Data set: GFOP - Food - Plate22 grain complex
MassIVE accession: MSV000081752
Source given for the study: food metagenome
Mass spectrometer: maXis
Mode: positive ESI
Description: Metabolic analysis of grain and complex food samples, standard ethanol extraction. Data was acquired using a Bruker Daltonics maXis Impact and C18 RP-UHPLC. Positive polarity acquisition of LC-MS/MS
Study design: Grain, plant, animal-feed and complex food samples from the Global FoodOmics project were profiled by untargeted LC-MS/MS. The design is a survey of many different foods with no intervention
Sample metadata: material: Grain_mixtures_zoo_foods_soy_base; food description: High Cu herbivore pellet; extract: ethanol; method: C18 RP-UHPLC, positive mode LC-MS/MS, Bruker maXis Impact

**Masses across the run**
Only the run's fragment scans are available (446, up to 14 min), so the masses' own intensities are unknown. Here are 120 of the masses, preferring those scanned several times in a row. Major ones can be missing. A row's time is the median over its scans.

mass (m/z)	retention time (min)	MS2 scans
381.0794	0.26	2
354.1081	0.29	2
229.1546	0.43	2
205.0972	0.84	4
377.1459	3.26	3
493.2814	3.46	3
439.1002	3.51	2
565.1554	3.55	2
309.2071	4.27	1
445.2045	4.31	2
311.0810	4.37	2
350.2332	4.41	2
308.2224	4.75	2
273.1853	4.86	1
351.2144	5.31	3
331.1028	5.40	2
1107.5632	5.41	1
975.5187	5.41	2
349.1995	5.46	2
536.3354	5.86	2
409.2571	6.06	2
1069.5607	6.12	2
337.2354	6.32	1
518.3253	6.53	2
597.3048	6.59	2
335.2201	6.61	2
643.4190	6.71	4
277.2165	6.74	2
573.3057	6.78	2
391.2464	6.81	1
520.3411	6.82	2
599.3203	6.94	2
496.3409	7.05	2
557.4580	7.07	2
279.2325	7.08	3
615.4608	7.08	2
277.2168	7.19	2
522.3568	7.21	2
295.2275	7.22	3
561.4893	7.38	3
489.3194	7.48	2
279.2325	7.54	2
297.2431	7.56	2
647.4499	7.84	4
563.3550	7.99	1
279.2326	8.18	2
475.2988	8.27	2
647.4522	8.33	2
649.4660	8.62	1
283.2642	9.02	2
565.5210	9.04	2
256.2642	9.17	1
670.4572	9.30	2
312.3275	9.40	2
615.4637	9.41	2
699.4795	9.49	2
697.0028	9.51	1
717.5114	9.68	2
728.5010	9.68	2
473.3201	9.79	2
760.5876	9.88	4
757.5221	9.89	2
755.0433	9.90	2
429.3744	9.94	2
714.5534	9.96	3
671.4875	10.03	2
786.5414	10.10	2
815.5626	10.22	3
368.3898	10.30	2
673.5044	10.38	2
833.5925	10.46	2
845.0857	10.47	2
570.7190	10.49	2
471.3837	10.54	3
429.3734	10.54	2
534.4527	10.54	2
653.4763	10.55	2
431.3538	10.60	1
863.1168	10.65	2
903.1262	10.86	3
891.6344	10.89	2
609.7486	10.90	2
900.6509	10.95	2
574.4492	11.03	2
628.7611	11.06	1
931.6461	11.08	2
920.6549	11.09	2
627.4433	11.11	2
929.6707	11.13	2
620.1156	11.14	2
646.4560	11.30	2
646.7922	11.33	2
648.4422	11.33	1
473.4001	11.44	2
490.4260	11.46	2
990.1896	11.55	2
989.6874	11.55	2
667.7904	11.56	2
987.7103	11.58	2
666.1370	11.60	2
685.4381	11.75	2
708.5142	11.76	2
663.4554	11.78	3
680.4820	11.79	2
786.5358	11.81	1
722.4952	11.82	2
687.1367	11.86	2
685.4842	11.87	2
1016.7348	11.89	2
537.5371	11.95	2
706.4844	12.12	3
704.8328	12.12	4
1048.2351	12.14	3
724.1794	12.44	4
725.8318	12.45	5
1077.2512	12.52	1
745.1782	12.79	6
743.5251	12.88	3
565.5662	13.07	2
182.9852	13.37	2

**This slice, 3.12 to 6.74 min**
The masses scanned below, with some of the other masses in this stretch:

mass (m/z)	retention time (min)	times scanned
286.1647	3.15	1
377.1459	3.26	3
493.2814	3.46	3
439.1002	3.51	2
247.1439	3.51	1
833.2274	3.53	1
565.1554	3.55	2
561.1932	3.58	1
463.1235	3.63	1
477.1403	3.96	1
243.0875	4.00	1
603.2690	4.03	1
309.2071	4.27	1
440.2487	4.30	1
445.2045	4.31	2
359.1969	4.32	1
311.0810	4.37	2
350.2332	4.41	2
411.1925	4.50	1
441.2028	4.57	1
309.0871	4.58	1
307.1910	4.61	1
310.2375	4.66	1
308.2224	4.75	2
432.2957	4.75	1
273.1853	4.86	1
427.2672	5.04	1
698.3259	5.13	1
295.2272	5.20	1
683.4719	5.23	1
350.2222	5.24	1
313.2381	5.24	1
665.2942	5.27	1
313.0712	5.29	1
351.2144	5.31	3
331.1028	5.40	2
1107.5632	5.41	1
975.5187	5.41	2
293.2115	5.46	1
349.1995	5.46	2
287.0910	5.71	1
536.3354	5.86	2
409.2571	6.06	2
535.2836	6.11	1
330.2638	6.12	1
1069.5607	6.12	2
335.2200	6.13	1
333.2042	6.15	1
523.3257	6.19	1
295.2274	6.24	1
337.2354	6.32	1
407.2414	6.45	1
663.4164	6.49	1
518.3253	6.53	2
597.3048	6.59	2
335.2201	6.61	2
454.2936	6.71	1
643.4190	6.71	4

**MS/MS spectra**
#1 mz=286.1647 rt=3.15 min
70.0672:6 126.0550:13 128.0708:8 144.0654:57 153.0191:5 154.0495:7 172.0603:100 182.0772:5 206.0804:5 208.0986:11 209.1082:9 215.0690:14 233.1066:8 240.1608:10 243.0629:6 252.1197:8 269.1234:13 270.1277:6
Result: Tentative composition C14H24NO5+.
Peak assignments: 240.1608 = C13H22NO3+ | 206.0804 = C11H12NO3+ | 172.0603 = C7H10NO4+ | 154.0495 = C7H8NO3+ | 153.0191 = C7H5O4+ | 144.0654 = C6H10NO3+ | 128.0708 = C6H10NO2+ | 126.0550 = C6H8NO2+

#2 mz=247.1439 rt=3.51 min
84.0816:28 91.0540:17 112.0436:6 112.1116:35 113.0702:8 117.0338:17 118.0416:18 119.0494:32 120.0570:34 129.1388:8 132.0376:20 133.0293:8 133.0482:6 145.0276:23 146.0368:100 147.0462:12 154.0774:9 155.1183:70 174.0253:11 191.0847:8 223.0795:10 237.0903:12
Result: Ranked ion formulas (unconfirmed): C14H19N2O2+, score 0.73. Assuming C14H19N2O2+: assigned product ions: 155.1183 C8H15N2O+, 145.0276 C9H5O2+, 133.0293 C8H5O2+, 119.0494 C8H7O+, 117.0338 C8H5O+, 113.0702 C5H9N2O+, 112.1116 C7H14N+, 91.0540 C7H7+, 84.0816 C5H10N+. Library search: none.

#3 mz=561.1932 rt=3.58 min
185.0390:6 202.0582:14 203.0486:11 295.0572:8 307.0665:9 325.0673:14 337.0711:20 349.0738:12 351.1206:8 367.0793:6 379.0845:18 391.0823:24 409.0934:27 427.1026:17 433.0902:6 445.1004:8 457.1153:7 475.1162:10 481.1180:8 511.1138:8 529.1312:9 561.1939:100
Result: Tentative composition C26H34NaO12+. This spectrum alone may not be enough to confirm it.

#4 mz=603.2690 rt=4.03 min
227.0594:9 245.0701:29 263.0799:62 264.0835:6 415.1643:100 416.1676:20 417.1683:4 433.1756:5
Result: Ranked ion formulas (unconfirmed): C32H40N2NaO8+, score 0.10. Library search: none.

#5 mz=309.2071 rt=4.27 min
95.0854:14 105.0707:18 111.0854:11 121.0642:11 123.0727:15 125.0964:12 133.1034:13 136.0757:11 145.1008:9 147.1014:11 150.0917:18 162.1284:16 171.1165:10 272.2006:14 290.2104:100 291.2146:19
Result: Fragments with one fitting formula: 162.1284 C11H16N+, 145.1008 C11H13+, 105.0707 C8H9+, 95.0854 C7H11+. No confident formula. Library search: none.

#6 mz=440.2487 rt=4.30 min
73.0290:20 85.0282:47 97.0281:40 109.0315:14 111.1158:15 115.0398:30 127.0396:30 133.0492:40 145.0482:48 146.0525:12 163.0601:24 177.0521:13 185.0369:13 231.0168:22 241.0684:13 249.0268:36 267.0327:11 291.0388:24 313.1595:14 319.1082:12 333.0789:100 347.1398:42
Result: Ion formula C19H38NO10+; adduct and structure open.

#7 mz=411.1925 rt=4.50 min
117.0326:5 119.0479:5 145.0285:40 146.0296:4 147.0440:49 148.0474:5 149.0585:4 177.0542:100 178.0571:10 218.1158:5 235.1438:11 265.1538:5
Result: [M+H]+ of C23H26N2O5, probably COc1cc(C=CC(=O)NCCCCNC(=O)C=Cc2ccc(O)cc2)ccc1O. Class: Cinnamic acids and derivatives.
Peak assignments: 265.1538 = C14H21N2O3+ | 235.1438 = C13H19N2O2+ (*NCCCCNC(=O)C=Cc1ccc(O)cc1) | 177.0542 = C10H9O3+ feruloyl acylium | 147.0440 = C9H7O2+ coumaroyl acylium | 145.0285 = C9H5O2+ | 117.0326 = C8H5O+
Chance of each structure for C23H26N2O5 [M+H]+: COc1cc(C=CC(=O)NCCCCNC(=O)C=Cc2ccc(O)cc2)ccc1O 0.72 | Coumaroyl feruloylputrescine, COc1cc(C=CC(=O)N(CCCCN)C(=O)C=Cc2ccc(O)cc2)ccc1O 0.04 | other 0.24

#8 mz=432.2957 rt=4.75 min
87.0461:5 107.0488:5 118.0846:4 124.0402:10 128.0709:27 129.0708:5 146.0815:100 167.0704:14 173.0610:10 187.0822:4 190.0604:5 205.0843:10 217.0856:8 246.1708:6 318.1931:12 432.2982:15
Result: Tentative composition C22H42NO7+.
Peak assignments: 432.2982 = C22H42NO7+ (precursor) | 318.1931 = C15H28NO6+ | 246.1708 = C12H24NO4+ | 217.0856 = C13H13O3+ | 173.0610 = C11H9O2+ | 167.0704 = C9H11O3+ | 146.0815 = C6H12NO3+ | 129.0708 = C10H9+ | 128.0709 = C6H10NO2+ | 124.0402 = C6H6NO2+ | 107.0488 = C7H7O+

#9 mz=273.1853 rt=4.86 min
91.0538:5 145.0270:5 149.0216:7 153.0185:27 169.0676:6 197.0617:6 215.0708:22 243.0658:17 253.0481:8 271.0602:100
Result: Tentative composition C18H25O2+. This spectrum alone may not be enough to confirm it. Much of the strong signal is not assigned to this ion.

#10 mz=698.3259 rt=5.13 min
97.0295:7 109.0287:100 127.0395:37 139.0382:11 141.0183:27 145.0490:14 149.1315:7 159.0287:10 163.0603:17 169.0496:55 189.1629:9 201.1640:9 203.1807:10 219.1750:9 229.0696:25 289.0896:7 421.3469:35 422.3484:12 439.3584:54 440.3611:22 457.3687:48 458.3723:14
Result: Fragments with one fitting formula: 127.0395 C6H7O3+, 97.0295 C5H5O2+. No confident formula. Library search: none.

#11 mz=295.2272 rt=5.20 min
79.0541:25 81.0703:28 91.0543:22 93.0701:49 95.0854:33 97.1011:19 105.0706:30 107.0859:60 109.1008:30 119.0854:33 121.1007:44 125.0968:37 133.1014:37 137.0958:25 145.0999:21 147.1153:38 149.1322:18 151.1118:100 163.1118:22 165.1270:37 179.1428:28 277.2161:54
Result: Ion C18H31O3+, likely [M+H]+ of C18H30O3; structure open. Class: Fatty Acyls.
Peak assignments: 277.2161 = C18H29O2+ | 179.1428 = C12H19O+ | 165.1270 = C11H17O+ | 163.1118 = C11H15O+ | 151.1118 = C10H15O+ | 149.1322 = C11H17+ | 137.0958 = C9H13O+ | 133.1014 = C10H13+ | 125.0968 = C8H13O+ | 121.1007 = C9H13+ | 119.0854 = C9H11+ | 109.1008 = C8H13+ | 107.0859 = C8H11+ | 105.0706 = C8H9+ | 97.1011 = C7H13+ | 95.0854 = C7H11+ | 93.0701 = C7H9+ | 91.0543 = C7H7+ | 81.0703 = C6H9+ | 79.0541 = C6H7+

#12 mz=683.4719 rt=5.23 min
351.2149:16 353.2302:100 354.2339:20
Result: Tentative composition C36H68NaO10+.

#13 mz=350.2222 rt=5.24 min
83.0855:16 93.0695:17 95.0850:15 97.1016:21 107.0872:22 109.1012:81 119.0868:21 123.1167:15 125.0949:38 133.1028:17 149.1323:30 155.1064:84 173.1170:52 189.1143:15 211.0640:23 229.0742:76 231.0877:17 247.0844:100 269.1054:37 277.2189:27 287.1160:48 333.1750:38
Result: Fragments with one fitting formula: 149.1323 C11H17+, 123.1167 C9H15+, 109.1012 C8H13+, 97.1016 C7H13+, 95.0850 C7H11+, 93.0695 C7H9+, 83.0855 C6H11+. No confident formula. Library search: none.

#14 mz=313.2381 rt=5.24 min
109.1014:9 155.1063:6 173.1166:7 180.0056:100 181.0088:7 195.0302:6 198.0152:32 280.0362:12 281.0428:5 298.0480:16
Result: Tentative composition C18H33O4+. Another ion of the same compound would help confirm this. Much of the strong signal is not assigned to this ion.

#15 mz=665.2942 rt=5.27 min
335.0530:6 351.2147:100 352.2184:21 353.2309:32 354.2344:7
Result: Ranked ion formulas (unconfirmed): C30H50O14P+, score 0.27. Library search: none.

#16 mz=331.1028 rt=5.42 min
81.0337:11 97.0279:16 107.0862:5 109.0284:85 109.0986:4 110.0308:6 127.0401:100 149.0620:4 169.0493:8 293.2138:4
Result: Ion formula C14H19O9+; adduct and structure open. Class: Carboxylic acids and derivatives.
Peak assignments: 169.0493 = C8H9O4+ | 127.0401 = C6H7O3+ | 109.0284 = C6H5O2+ | 107.0862 = C8H11+ | 97.0279 = C5H5O2+ | 81.0337 = C5H5O+
Chance of each structure for C14H20O10 [M+H-H2O]+: CC(=O)OCC1OC(O)C(OC(C)=O)C(OC(C)=O)C1OC(C)=O 0.18 | other 0.82

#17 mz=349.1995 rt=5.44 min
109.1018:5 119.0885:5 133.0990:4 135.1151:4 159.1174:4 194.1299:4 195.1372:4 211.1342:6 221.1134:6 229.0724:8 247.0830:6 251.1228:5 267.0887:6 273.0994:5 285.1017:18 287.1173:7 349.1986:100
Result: Fragments with one fitting formula: 159.1174 C12H15+, 109.1018 C8H13+. No confident formula. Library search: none.

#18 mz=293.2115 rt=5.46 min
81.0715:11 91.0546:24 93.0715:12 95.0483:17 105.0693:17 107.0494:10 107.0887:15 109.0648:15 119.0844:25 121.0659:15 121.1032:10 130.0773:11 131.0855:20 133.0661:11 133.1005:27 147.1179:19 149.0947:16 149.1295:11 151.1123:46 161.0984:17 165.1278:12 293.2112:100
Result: Ion formula C18H29O3+; adduct and structure open.
Peak assignments: 293.2112 = C18H29O3+ (precursor) | 165.1278 = C11H17O+ | 151.1123 = C10H15O+ | 147.1179 = C11H15+ | 133.1005 = C10H13+ | 131.0855 = C10H11+ | 130.0773 = C10H10+• | 121.0659 = C8H9O+ | 109.0648 = C7H9O+ | 107.0494 = C7H7O+ | 105.0693 = C8H9+ | 95.0483 = C6H7O+ | 91.0546 = C7H7+
Chance of each structure for C18H28O3 [M+H]+: FA 18:4+1O, CCC=CCC1C(=O)C=CC1CCCCCCCC(=O)O 0.06 | 10-OPDA, CCC=CCC1C=CC(=O)C1CCCCCCCC(=O)O 0.05 | other 0.89

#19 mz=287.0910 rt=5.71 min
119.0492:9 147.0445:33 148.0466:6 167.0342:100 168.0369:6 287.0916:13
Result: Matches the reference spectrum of Sakuranetin. Formula C16H14O5, ion [M+H]+, structure COc1cc(O)c2c(c1)OC(c1ccc(O)cc1)CC2=O. Regioisomers cannot be ruled out by MS2.
Peak assignments: 287.0916 = C16H15O5+ (precursor) | 167.0342 = C8H7O4+ | 147.0445 = C9H7O2+ | 119.0492 = C8H7O+

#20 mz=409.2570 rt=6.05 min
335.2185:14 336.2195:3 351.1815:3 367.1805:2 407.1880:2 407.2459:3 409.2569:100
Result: Ion C21H38NaO6+, likely [M+Na]+ of C21H38O6; structure open.
Peak assignments: 409.2569 = C21H38NaO6+ (precursor) | 335.2185 = C18H32NaO4+
Chance of each structure for C21H38O6 [M+Na]+: 6-deoxyerythronolide B, CCC1OC(=O)C(C)C(O)C(C)C(O)C(C)CC(C)C(=O)C(C)C(O)C1C 0.17 | other 0.83

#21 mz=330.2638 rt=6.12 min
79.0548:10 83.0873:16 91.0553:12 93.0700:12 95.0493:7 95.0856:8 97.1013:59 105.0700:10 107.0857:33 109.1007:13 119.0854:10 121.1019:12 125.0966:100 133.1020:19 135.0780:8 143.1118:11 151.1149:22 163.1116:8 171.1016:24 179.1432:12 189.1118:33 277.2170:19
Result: Ion formula C18H36NO4+; adduct and structure open. Class: Fatty Acyls.
Peak assignments: 277.2170 = C18H29O2+ | 189.1118 = C9H17O4+ | 179.1432 = C12H19O+ | 171.1016 = C9H15O3+ | 163.1116 = C11H15O+ | 133.1020 = C10H13+ | 125.0966 = C8H13O+ | 121.1019 = C9H13+ | 119.0854 = C9H11+ | 109.1007 = C8H13+ | 107.0857 = C8H11+ | 105.0700 = C8H9+ | 97.1013 = C7H13+ | 95.0856 = C7H11+ | 95.0493 = C6H7O+ | 93.0700 = C7H9+ | 91.0553 = C7H7+ | 79.0548 = C6H7+
Chance of each structure for C18H32O4 [M+NH4]+: 9-[(Z)-non-2-enoxy]-9-oxononanoic acid, CCCCCCC=CCOC(=O)CCCCCCCC(=O)O 0.49 | other 0.51

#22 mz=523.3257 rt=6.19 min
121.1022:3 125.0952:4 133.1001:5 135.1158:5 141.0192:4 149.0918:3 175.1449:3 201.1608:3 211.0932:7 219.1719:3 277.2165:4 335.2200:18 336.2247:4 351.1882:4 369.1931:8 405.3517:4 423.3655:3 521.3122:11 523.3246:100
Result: Ion C27H48NaO8+, likely [M+Na]+ of C27H48O8; structure open. A better scan would help confirm this.
Peak assignments: 523.3246 = C27H48NaO8+ (precursor) | 369.1931 = C19H29O7+ | 277.2165 = C18H29O2+ | 219.1719 = C13H24NaO+ | 211.0932 = C9H16NaO4+ | 141.0192 = C6H5O4+ | 125.0952 = C8H13O+ | 121.1022 = C9H13+

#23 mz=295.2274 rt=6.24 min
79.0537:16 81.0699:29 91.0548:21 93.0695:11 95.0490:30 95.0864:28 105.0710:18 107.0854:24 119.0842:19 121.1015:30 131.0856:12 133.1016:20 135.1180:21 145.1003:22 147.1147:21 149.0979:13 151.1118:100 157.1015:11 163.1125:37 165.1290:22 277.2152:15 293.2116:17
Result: A weak lead: FA 18:3;O, C18H30O3, [M+H]+.
Peak assignments: 277.2152 = C18H29O2+ | 163.1125 = C11H15O+ | 157.1015 = C12H13+ | 151.1118 = C10H15O+ | 145.1003 = C11H13+ | 135.1180 = C10H15+ | 133.1016 = C10H13+ | 131.0856 = C10H11+ | 121.1015 = C9H13+ | 107.0854 = C8H11+ | 105.0710 = C8H9+ | 95.0864 = C7H11+ | 95.0490 = C6H7O+ | 93.0695 = C7H9+ | 91.0548 = C7H7+ | 81.0699 = C6H9+ | 79.0537 = C6H7+

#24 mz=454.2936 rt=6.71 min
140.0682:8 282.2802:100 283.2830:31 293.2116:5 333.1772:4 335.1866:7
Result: A weak lead: LPE 16:0, C21H44NO7P, [M+H]+. A better scan would help confirm this.
Peak assignments: 293.2116 = C18H29O3+ | 282.2802 = C18H36NO+

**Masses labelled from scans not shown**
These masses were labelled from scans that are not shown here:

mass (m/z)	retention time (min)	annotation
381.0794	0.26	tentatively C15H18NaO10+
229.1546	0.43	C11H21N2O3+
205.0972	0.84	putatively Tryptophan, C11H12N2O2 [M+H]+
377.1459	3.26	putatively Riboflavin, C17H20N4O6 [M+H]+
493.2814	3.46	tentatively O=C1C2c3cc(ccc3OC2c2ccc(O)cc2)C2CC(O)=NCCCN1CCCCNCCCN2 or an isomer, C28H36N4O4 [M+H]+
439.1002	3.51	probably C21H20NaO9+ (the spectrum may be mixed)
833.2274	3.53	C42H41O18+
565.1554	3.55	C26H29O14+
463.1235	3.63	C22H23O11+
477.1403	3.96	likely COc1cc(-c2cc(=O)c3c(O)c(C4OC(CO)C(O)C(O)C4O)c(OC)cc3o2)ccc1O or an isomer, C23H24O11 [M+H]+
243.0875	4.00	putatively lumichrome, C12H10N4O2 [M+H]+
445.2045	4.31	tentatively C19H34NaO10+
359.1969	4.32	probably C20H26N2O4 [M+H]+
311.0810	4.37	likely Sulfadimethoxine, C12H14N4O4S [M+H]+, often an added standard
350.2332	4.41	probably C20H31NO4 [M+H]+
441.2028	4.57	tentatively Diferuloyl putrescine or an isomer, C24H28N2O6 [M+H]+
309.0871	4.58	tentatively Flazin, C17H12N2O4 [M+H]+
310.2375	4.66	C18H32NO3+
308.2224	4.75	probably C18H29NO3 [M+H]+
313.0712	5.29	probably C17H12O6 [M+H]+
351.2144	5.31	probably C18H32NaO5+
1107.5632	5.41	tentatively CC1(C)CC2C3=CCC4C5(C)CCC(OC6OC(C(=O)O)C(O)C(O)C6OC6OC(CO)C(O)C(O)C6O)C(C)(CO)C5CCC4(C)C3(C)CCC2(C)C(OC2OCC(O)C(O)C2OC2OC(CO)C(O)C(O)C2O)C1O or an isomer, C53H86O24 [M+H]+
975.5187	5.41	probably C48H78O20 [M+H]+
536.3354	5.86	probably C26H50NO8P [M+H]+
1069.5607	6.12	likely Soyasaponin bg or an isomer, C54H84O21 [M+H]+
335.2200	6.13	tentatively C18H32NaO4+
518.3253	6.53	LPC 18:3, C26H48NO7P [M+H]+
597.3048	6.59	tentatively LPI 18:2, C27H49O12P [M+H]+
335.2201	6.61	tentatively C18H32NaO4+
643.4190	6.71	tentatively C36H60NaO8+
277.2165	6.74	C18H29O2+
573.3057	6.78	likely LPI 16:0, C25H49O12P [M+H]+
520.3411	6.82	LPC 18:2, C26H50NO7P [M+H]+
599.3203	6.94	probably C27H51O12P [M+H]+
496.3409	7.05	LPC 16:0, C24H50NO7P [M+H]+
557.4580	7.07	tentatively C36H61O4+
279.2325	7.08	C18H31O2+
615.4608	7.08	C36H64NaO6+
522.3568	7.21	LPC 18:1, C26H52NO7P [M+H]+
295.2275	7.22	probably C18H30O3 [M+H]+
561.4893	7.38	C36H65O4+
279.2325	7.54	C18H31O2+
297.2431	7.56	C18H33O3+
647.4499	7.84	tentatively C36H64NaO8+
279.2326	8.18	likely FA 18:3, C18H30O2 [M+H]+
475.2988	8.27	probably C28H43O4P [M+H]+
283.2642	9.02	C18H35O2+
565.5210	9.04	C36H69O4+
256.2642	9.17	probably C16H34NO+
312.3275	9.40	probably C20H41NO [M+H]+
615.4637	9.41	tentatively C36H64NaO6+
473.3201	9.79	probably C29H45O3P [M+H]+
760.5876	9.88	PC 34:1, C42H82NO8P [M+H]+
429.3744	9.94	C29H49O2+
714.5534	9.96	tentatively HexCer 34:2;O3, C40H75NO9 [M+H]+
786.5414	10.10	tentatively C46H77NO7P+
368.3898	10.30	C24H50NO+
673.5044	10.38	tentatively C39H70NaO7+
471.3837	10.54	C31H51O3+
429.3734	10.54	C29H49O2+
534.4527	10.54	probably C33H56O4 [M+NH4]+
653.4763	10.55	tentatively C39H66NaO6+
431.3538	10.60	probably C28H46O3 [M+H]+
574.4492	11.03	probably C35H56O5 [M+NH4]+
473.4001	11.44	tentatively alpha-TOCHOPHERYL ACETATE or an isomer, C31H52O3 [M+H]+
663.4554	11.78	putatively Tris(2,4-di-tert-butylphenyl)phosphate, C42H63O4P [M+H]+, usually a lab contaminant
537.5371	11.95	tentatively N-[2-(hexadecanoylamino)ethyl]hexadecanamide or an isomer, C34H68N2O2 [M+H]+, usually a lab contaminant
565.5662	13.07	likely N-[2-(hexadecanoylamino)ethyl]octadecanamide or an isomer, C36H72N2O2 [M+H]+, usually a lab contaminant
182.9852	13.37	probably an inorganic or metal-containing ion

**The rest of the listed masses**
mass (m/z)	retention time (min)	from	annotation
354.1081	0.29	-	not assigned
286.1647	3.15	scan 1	tentatively C14H24NO5+
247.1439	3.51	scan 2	not assigned
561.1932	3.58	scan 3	tentatively C26H34NaO12+
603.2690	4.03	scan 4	not assigned
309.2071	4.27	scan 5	not assigned
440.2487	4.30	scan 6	probably C19H38NO10+
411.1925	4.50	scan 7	likely COc1cc(C=CC(=O)NCCCCNC(=O)C=Cc2ccc(O)cc2)ccc1O, C23H26N2O5 [M+H]+
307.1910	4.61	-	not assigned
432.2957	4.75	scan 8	tentatively C22H42NO7+
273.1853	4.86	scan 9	tentatively C18H25O2+ (the spectrum may be mixed)
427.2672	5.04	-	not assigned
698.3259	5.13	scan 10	not assigned
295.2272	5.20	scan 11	probably C18H30O3 [M+H]+
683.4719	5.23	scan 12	tentatively C36H68NaO10+
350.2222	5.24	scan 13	not assigned
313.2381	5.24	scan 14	tentatively C18H33O4+ (the spectrum may be mixed)
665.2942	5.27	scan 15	not assigned
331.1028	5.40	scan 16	C14H19O9+
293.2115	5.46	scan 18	C18H29O3+
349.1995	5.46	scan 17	not assigned
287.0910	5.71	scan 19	putatively Sakuranetin, C16H14O5 [M+H]+
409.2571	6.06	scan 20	probably C21H38O6 [M+Na]+
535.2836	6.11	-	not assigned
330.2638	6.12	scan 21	C18H36NO4+
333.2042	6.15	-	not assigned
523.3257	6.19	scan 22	probably C27H48O8 [M+Na]+
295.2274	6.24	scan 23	tentatively FA 18:3;O, C18H30O3 [M+H]+
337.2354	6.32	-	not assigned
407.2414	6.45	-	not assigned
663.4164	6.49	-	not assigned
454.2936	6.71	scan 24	tentatively LPE 16:0, C21H44NO7P [M+H]+
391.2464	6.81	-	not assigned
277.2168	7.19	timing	probably [M+H-H2O]+ of the molecule that gives 295.2275 (C18H30O3)
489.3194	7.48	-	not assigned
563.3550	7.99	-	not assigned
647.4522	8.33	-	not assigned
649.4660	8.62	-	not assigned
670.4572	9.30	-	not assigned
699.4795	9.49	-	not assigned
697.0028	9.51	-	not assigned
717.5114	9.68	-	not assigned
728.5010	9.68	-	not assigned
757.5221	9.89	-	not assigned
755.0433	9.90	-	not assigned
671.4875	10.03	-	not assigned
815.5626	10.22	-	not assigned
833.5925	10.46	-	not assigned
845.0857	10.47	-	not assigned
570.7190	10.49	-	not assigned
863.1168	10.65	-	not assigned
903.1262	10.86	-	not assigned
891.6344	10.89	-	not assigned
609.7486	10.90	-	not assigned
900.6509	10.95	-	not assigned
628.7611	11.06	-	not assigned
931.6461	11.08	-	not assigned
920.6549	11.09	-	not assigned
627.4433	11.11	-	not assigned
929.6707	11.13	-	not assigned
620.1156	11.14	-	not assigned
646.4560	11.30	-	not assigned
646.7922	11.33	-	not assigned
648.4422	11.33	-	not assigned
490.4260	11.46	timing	probably [M+NH4]+ of the molecule that gives 473.4001 (tentatively alpha-TOCHOPHERYL ACETATE or an isomer)
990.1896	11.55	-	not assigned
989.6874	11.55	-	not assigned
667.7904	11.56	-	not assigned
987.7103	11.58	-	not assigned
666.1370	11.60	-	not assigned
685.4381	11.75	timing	probably [M+Na]+ of the molecule that gives 663.4554 (putatively Tris(2,4-di-tert-butylphenyl)phosphate), usually a lab contaminant
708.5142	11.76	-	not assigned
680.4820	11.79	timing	probably [M+NH4]+ of the molecule that gives 663.4554 (putatively Tris(2,4-di-tert-butylphenyl)phosphate), usually a lab contaminant
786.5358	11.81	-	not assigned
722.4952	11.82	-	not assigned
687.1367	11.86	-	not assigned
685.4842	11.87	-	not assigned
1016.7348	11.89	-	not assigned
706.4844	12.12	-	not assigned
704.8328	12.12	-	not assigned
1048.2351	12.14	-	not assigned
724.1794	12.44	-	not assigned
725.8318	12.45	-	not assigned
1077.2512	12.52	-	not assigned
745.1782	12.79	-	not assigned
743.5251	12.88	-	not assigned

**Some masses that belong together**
- At 7.22 min, 2 masses probably come from one molecule, C18H30O3: 295.2275 [M+H]+ and 277.2168 [M+H-H2O]+.
- At 11.44 min, 2 masses probably come from one molecule, tentatively alpha-TOCHOPHERYL ACETATE or an isomer (C31H52O3): 473.4001 [M+H]+ and 490.4260 [M+NH4]+.
- At 11.78 min, 3 masses probably come from one molecule, putatively Tris(2,4-di-tert-butylphenyl)phosphate (C42H63O4P), usually a lab contaminant: 663.4554 [M+H]+, 685.4381 [M+Na]+ and 680.4820 [M+NH4]+.